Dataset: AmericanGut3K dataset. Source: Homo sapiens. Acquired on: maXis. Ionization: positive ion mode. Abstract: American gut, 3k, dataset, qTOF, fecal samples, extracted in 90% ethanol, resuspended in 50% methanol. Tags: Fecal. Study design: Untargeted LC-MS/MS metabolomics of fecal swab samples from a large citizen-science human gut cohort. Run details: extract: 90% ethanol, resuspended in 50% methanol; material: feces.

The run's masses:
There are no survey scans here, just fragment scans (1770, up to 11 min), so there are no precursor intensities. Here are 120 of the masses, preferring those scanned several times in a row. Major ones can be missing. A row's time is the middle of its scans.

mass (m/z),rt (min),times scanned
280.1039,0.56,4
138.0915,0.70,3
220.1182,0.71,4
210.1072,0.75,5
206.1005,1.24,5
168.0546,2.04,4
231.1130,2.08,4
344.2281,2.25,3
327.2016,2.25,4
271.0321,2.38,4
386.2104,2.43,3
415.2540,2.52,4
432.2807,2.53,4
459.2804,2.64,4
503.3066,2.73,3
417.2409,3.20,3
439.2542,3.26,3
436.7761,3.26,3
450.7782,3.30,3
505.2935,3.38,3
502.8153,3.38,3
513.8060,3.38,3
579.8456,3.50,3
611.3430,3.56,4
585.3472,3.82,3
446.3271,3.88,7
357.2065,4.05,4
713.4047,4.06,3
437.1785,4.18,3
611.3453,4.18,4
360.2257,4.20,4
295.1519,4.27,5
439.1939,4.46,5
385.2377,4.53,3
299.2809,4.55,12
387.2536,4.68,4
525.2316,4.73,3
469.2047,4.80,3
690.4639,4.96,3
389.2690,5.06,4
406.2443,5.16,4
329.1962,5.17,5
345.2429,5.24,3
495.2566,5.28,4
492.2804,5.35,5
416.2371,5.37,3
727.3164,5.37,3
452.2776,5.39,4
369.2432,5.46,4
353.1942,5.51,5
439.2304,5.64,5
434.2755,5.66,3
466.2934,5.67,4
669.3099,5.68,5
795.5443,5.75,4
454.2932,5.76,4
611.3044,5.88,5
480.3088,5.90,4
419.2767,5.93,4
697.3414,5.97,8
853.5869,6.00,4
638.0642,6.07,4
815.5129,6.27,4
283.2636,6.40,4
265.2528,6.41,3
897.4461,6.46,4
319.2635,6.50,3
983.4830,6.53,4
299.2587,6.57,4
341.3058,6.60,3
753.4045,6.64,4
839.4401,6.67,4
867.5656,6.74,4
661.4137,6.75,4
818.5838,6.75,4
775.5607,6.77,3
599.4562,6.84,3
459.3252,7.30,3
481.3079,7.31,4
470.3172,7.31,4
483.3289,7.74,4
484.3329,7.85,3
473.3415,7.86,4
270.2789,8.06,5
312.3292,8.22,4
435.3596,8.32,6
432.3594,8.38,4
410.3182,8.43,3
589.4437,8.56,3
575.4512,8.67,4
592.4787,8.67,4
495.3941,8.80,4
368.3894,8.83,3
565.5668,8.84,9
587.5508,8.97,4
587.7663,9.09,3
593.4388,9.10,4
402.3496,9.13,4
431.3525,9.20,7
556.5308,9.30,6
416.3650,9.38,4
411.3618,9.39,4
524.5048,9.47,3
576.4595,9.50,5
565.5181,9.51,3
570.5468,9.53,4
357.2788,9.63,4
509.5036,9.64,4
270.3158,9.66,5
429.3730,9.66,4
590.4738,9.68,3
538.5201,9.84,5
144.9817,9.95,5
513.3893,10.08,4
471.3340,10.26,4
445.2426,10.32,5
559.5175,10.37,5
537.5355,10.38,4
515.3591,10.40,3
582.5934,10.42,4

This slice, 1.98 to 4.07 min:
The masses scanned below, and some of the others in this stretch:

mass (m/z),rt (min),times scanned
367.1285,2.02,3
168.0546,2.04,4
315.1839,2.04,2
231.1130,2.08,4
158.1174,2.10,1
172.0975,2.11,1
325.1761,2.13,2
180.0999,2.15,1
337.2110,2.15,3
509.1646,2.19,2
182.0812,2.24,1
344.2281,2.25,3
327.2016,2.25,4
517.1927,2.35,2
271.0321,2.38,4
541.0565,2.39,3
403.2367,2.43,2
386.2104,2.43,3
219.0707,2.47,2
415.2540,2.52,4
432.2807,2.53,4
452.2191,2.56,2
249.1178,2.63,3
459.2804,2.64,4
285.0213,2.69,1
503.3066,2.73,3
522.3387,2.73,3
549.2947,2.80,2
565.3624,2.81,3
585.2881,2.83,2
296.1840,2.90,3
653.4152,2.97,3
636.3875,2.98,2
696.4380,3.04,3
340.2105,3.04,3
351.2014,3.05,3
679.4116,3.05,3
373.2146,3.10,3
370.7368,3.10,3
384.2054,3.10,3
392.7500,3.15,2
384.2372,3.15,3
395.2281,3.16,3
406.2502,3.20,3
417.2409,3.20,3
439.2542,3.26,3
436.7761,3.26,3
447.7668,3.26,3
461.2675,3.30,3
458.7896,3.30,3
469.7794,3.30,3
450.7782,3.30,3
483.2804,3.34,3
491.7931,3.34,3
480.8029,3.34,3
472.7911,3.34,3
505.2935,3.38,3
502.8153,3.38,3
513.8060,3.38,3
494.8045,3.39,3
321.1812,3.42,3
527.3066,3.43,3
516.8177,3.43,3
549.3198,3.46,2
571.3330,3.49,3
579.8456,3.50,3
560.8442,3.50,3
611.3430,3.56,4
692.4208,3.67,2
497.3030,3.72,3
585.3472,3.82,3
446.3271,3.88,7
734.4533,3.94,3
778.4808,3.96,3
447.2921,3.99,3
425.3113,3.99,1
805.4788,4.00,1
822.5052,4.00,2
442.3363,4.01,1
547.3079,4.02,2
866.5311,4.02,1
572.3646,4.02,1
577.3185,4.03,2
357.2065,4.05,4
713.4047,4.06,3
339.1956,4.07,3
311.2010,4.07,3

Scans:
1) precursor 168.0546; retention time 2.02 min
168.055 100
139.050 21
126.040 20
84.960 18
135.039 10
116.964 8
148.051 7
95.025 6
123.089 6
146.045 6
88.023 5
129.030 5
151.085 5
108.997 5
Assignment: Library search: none. No formula scored well. By mass alone: 139.050 C6H7N2O2+.

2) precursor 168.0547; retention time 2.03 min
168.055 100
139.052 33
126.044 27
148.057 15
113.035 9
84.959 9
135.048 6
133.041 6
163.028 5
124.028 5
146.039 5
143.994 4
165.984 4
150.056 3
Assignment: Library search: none. No formula scored well. Losses from the precursor: C2H2O to 126.044. By mass alone: 113.035 C4H5N2O2+.

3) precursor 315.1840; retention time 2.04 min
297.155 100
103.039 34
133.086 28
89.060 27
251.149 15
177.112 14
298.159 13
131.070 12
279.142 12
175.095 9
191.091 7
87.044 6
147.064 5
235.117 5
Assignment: Reads as magnesium adduct ion (MgC15H31O3S+).

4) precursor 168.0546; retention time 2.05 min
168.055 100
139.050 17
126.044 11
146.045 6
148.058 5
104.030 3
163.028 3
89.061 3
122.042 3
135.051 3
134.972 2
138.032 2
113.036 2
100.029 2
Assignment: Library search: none. No formula scored well. Losses from the precursor: C2H2O to 126.044. By mass alone: 139.050 C6H7N2O2+.

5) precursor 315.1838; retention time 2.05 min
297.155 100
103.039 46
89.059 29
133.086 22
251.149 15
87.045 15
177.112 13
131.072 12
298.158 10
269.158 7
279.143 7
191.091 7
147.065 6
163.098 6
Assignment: Reads as magnesium adduct ion (MgC15H31O3S+).

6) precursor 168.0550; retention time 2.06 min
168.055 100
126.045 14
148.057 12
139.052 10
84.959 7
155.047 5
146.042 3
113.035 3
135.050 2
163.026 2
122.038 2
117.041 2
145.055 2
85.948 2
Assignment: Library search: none. No formula scored well. Losses from the precursor: C2H2O to 126.045. By mass alone: 113.035 C4H5N2O2+.

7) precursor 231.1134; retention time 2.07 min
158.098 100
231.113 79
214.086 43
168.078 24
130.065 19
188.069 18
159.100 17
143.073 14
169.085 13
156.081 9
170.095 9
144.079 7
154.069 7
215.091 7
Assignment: Composition C13H15N2O2+; not identified further. A better scan would help confirm this.

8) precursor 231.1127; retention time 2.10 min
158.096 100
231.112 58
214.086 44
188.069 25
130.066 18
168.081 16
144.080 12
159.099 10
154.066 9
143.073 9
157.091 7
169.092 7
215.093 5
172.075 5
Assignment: Putatively Tetrahydroharman-3-carboxylic acid (C13H14N2O2, [M+H]+): CC1NC(C(=O)O)Cc2c1[nH]c1ccccc21. Belongs to Alkaloids and derivatives > Harmala alkaloids.
Fragment ions: 130.066: C9H8N+ indolylmethyl (quinolinium); 144.080: C10H10N+ loss of C3H5NO2; 154.066: C11H8N+ loss of C2H7NO2; 158.096: C11H12N+ loss of C2H3NO2; 168.081: C12H10N+ loss of CH5NO2; 214.086: C13H12NO2+ loss of NH3; 231.112: precursor

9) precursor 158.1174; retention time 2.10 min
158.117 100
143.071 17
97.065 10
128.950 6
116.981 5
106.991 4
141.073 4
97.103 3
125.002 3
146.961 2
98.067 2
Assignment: Ion formula probably C8H16NO2+.

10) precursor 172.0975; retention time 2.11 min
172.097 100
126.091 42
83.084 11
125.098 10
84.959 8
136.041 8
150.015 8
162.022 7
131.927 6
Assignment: Composition C8H14NO3+; not identified further. A better scan would help confirm this.

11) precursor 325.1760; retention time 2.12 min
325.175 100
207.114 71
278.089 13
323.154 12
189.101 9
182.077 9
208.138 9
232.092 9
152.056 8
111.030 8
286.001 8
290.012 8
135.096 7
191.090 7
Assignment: Ion formula probably C16H25N2O5+. A better scan would help confirm this.

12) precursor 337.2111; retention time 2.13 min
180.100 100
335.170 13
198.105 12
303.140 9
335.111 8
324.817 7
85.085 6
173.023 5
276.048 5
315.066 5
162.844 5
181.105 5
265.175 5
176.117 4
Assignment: Ion formula probably C16H30N2NaO4+. A better scan would help confirm this.
Fragment ions: 180.100: C8H15NNaO2+

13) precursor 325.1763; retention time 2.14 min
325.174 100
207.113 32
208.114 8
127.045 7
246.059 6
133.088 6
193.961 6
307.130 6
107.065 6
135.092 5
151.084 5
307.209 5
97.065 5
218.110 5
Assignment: Ion formula probably C16H25N2O5+. A better scan would help confirm this.

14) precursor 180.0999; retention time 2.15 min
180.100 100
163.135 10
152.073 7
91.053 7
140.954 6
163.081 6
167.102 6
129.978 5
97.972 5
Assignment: Ion formula probably C8H15NNaO2+. A better scan would help confirm this.

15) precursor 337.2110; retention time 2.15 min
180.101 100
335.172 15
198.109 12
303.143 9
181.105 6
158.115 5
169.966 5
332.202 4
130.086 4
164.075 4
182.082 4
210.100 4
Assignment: Ion formula probably C16H30N2NaO4+. A better scan would help confirm this.

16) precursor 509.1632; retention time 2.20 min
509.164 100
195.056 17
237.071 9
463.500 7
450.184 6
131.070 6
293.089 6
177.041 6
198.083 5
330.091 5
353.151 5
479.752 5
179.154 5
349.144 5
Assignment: Ion formula probably C22H30NaO12+. A better scan would help confirm this.

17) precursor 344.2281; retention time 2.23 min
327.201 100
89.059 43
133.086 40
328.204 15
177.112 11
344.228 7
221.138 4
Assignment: heptaethylene glycol, OCCOCCOCCOCCOCCOCCOCCO; C14H30O8, [M+NH4]+. No standard was run. Class: Organooxygen compounds.
Ranked candidates for C14H30O8 [M+NH4]+: heptaethylene glycol, OCCOCCOCCOCCOCCOCCOCCO, p=97%; not listed, p=3%
Fragment ions: 89.059: C4H9O2+ (*CCOCCO); 177.112: C8H17O4+ (*CCOCCOCCOCCO); 327.201: C14H31O8+ loss of NH3; 344.228: precursor

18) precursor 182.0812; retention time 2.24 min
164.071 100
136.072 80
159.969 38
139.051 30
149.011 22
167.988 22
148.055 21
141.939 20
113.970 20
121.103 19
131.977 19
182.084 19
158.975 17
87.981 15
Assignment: C9H12NO3+; most likely C9H11NO3 as [M+H]+. No structure assigned. Some main peaks are unassigned, so the spectrum may be mixed.

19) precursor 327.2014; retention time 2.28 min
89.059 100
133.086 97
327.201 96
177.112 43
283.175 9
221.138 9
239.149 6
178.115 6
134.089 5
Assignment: Appears at about the same time as scan 17, and the two masses fit one molecule, C14H30O8, as [M+NH4]+ there and [M+H]+ here. The ion is then C14H31O8+.
Fragment ions: 89.059: C4H9O2+; 177.112: C8H17O4+; 221.138: C10H21O5+; 239.149: C10H23O6+ loss of C4H8O2; 283.175: C12H27O7+ loss of C2H4O; 327.201: precursor

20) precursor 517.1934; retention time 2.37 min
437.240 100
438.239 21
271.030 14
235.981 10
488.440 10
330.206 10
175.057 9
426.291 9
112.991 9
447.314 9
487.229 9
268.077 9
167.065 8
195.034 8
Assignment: Ion formula probably C18H38NaO13S+. This ion alone may not settle the call. Some main peaks are unassigned, so the spectrum may be mixed.

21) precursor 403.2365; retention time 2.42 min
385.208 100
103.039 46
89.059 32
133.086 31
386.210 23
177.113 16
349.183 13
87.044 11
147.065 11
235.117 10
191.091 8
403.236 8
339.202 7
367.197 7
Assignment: Reads as magnesium adduct ion (MgC14H36N4O6Na+).

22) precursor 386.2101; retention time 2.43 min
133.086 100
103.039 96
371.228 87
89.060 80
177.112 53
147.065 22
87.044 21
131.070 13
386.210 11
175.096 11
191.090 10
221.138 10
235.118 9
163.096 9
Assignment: Reads as magnesium adduct ion (MgC13H34N2O9+).

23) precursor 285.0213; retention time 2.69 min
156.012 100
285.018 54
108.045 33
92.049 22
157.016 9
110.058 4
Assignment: Tentative: Sulfachloropyridazine (C10H9ClN4O2S, [M+H]+), Nc1ccc(S(=O)(=O)Nc2ccc(Cl)nn2)cc1, or a close isomer. Ambiguous: Sulfaclozine (Nc1ccc(S(=O)(=O)Nc2cncc(Cl)n2)cc1) fits too. (Benzene and substituted derivatives).
Fragment ions: 92.049: C6H6N+; 108.045: C6H6NO+; 156.012: C6H6NO2S+; 285.018: precursor

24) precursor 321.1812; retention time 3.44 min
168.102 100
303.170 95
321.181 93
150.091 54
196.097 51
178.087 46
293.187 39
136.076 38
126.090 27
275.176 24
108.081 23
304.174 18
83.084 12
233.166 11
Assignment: C17H25N2O4+; most likely C17H24N2O4 as [M+H]+. No structure assigned.
Fragment ions: 108.081: C7H10N+; 136.076: C8H10NO+; 150.091: C9H12NO+; 168.102: C9H14NO2+; 178.087: C10H12NO2+; 196.097: C10H14NO3+; 275.176: C16H23N2O2+ loss of CH2O2; 303.170: C17H23N2O3+ loss of H2O; 321.181: precursor

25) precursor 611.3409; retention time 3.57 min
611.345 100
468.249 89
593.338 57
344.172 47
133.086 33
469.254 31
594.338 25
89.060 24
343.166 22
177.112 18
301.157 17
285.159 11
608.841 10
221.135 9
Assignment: C33H47N4O7+; most likely C33H46N4O7 as [M+H]+. No structure assigned. Class: Tetrapyrroles and derivatives.
Fragment ions: 285.159: C17H21N2O2+; 301.157: C20H19N3+•; 343.166: C19H23N2O4+; 344.172: C16H26NO7+; 468.249: C26H34N3O5+; 611.345: precursor

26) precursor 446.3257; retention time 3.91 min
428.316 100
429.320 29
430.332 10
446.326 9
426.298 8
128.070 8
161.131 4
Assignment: Composition C27H44NO4+; not identified further. Class: Steroids and steroid derivatives.
Fragment ions: 128.070: C6H10NO2+; 428.316: C27H42NO3+ loss of H2O; 446.326: precursor

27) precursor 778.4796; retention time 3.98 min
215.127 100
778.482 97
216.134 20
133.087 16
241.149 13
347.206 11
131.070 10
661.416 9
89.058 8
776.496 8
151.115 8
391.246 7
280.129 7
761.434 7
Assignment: C35H72NO17+; most likely C35H68O17 as [M+NH4]+. No structure assigned. A better scan would help confirm this.
Ranked candidates for C35H68O17 [M+NH4]+: O=C(O)CCCCCCCC(=O)OCCOCCOCCOCCOCCOCCOCCOCCOCCOCCOCCOCCOCCO (in silico), p=19%; not listed, p=81%
Fragment ions: 131.070: C6H11O3+; 215.127: C11H19O4+; 347.206: C17H31O7+; 661.416: C34H61O12+; 778.482: precursor

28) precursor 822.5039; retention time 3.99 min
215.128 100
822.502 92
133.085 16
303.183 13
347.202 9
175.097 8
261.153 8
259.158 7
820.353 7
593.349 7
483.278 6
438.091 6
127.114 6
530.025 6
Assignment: C37H76NO18+; most likely C37H72O18 as [M+NH4]+. No structure assigned. A better scan would help confirm this.
Ranked candidates for C37H72O18 [M+NH4]+: O=C(O)CCCCCCCC(=O)OCCOCCOCCOCCOCCOCCOCCOCCOCCOCCOCCOCCOCCOCCO (in silico), p=16%; not listed, p=84%
Fragment ions: 175.097: C8H15O4+; 215.128: C11H19O4+; 303.183: C18H25NO3+•; 483.278: C22H43O11+; 822.502: precursor

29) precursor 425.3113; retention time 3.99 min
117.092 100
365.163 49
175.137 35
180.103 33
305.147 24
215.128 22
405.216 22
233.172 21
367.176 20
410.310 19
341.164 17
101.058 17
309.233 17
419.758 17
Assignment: [M+H]+ of C21H44O8, probably PPG (7), CC(O)COC(C)COC(C)COC(C)COC(C)COC(C)COC(C)CO.

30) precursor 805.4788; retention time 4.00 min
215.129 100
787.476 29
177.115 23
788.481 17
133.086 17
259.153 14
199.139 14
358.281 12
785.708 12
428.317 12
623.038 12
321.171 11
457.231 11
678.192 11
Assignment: Ion formula probably C37H73O18+. This ion alone may not settle the call.

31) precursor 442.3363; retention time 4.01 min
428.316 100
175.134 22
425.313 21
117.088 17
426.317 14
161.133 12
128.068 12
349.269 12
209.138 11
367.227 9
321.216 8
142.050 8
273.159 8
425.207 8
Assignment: Appears at about the same time as scan 29, and together they fit one molecule, C21H44O8, as [M+H]+ there and [M+NH4]+ here. The ion is then C21H48NO8+.

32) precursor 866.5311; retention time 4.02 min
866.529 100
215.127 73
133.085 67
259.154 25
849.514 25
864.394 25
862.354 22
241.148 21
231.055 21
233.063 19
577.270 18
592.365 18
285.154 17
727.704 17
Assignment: Composition C39H80NO19+; not identified further. A better scan would help confirm this.

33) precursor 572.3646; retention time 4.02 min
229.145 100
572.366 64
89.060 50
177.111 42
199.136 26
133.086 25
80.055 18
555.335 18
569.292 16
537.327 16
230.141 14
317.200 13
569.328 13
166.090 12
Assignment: Ion formula probably C26H54NO12+. A better scan would help confirm this.

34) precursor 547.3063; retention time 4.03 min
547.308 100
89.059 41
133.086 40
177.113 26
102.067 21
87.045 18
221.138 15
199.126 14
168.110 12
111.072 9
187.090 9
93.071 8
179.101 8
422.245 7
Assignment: Ion formula probably C26H47N2O8S+. This spectrum alone may not be enough to confirm it.
Ranked candidates for C26H43NO8S [M+NH4]+: CC(CCC(=O)NCC(=O)O)C1CCC2C3C(O)CC4CC(OS(=O)(=O)O)CCC4(C)C3CCC12C, p=9%; glycochenodeoxycholic acid 7-sulfate, CC(CCC(=O)NCC(=O)O)C1CCC2C3C(OS(=O)(=O)O)CC4CC(O)CCC4(C)C3CCC12C, p=4%; not listed, p=87%
Fragment ions: 89.059: C4H9O2+; 93.071: C7H9+; 177.113: C8H17O4+; 187.090: C8H15N2OS+; 199.126: C10H19N2S+; 221.138: C10H21O5+; 547.308: precursor

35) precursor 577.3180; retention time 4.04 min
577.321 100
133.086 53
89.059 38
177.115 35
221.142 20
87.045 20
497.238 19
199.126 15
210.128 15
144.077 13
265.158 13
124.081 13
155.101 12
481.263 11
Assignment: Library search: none. No formula scored well. By mass alone: 144.077 C5H10N3O2+, 89.059 C4H9O2+. Possible markers: 89.059 (polyethylene glycol unit).

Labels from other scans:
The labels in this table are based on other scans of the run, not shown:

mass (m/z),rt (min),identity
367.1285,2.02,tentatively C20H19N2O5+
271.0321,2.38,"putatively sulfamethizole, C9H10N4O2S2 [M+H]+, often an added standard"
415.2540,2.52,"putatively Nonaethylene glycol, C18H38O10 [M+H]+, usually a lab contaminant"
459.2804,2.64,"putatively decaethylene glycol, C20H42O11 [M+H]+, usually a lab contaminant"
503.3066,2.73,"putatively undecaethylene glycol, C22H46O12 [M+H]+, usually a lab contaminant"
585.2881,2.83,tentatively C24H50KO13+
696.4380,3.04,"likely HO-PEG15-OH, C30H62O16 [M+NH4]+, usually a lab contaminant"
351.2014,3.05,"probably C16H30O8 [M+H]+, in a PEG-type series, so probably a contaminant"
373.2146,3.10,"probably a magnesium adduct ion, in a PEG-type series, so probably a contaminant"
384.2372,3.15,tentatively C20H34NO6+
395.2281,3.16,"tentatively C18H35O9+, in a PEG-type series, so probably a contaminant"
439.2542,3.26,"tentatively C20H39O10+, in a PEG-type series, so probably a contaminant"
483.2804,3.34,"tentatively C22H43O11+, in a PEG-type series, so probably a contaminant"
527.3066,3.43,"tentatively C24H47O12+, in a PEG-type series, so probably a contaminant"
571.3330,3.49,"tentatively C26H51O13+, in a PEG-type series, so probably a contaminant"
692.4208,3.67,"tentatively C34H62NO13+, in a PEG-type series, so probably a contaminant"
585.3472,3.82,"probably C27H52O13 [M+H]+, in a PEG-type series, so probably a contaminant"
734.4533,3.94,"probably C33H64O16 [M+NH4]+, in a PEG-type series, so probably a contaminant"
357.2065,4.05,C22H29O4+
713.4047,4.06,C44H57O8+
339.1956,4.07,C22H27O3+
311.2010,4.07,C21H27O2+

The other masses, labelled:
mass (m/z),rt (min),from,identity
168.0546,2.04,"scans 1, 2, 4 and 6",not assigned
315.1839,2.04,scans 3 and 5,probably a magnesium adduct ion
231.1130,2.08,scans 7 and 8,"putatively Tetrahydroharman-3-carboxylic acid, C13H14N2O2 [M+H]+"
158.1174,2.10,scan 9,tentatively C8H16NO2+
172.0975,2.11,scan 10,probably C8H14NO3+
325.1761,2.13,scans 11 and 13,tentatively C16H25N2O5+
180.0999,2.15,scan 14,tentatively C8H15NNaO2+
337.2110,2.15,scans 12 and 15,tentatively C16H30N2NaO4+
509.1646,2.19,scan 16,tentatively C22H30NaO12+
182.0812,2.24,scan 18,probably C9H11NO3 [M+H]+ (the spectrum may be mixed)
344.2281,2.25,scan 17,"heptaethylene glycol, C14H30O8 [M+NH4]+, usually a lab contaminant"
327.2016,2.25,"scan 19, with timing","probably [M+H]+ of the molecule that gives 344.2281 (heptaethylene glycol), usually a lab contaminant"
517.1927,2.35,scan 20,tentatively C18H38NaO13S+ (the spectrum may be mixed)
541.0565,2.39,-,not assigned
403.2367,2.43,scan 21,probably a magnesium adduct ion
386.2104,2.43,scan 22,probably a magnesium adduct ion
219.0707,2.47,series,"likely an ethoxylated polymer, one of a series 44.026 Da apart in neutral mass"
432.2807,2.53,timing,"probably [M+NH4]+ of the molecule that gives 415.2540 (putatively Nonaethylene glycol), usually a lab contaminant"
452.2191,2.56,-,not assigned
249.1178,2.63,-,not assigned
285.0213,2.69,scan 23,"tentatively Sulfachloropyridazine or an isomer, C10H9ClN4O2S [M+H]+, often an added standard"
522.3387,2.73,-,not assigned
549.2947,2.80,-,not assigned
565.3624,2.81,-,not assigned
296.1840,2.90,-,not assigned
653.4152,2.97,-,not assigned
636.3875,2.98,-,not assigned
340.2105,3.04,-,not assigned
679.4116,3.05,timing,"probably [M+H]+ of the molecule that gives 696.4380 (likely HO-PEG15-OH), usually a lab contaminant"
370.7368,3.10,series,"likely an ethoxylated polymer, one of a series 44.026 Da apart in neutral mass"
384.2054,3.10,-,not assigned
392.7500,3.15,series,"likely an ethoxylated polymer, one of a series 44.026 Da apart in neutral mass"
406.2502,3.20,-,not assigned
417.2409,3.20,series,"likely an ethoxylated polymer, one of a series 44.026 Da apart in neutral mass"
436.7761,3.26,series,"likely an ethoxylated polymer, one of a series 44.026 Da apart in neutral mass"
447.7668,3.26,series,"likely an ethoxylated polymer, one of a series 44.026 Da apart in neutral mass"
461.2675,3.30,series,"likely an ethoxylated polymer, one of a series 44.026 Da apart in neutral mass"
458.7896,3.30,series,"likely an ethoxylated polymer, one of a series 44.026 Da apart in neutral mass"
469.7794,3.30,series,"likely an ethoxylated polymer, one of a series 44.026 Da apart in neutral mass"
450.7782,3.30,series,"likely an ethoxylated polymer, one of a series 44.026 Da apart in neutral mass"
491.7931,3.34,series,"likely an ethoxylated polymer, one of a series 44.026 Da apart in neutral mass"
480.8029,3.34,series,"likely an ethoxylated polymer, one of a series 44.026 Da apart in neutral mass"
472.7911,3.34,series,"likely an ethoxylated polymer, one of a series 44.026 Da apart in neutral mass"
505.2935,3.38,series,"likely an ethoxylated polymer, one of a series 44.026 Da apart in neutral mass"
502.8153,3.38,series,"likely an ethoxylated polymer, one of a series 44.026 Da apart in neutral mass"
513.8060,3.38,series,"likely an ethoxylated polymer, one of a series 44.026 Da apart in neutral mass"
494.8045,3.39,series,"likely an ethoxylated polymer, one of a series 44.026 Da apart in neutral mass"
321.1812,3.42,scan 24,probably C17H24N2O4 [M+H]+
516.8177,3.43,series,"likely an ethoxylated polymer, one of a series 44.026 Da apart in neutral mass"
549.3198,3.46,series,"likely an ethoxylated polymer, one of a series 44.026 Da apart in neutral mass"
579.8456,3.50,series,"likely an ethoxylated polymer, one of a series 44.026 Da apart in neutral mass"
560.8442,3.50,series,"likely an ethoxylated polymer, one of a series 44.026 Da apart in neutral mass"
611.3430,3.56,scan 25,probably C33H46N4O7 [M+H]+
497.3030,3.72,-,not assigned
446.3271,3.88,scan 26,C27H44NO4+
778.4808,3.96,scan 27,"probably C35H68O17 [M+NH4]+, in a PEG-type series, so probably a contaminant"
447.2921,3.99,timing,"probably [M+Na]+ of the molecule that gives 425.3113 (likely PPG (7)), usually a lab contaminant"
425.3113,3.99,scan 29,"likely PPG (7), C21H44O8 [M+H]+, usually a lab contaminant"
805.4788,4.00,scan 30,"tentatively C37H73O18+, in a PEG-type series, so probably a contaminant"
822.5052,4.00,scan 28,"probably C37H72O18 [M+NH4]+, in a PEG-type series, so probably a contaminant"
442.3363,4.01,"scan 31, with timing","probably [M+NH4]+ of the molecule that gives 425.3113 (likely PPG (7)), usually a lab contaminant"
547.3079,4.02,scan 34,tentatively C26H47N2O8S+
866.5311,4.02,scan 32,"probably C39H80NO19+, in a PEG-type series, so probably a contaminant"
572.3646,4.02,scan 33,tentatively C26H54NO12+
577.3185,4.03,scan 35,not assigned

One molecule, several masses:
- At 2.25 min, 2 masses probably come from one molecule, heptaethylene glycol (C14H30O8), usually a lab contaminant: 344.2281 [M+NH4]+ and 327.2016 [M+H]+.
- At 2.52 min, 2 masses probably come from one molecule, putatively Nonaethylene glycol (C18H38O10), usually a lab contaminant: 415.2540 [M+H]+ and 432.2807 [M+NH4]+.
- At 3.04 min, 2 masses probably come from one molecule, likely HO-PEG15-OH (C30H62O16), usually a lab contaminant: 696.4380 [M+NH4]+ and 679.4116 [M+H]+.
- At 3.99 min, 3 masses probably come from one molecule, likely PPG (7) (C21H44O8), usually a lab contaminant: 425.3113 [M+H]+, 447.2921 [M+Na]+ and 442.3363 [M+NH4]+.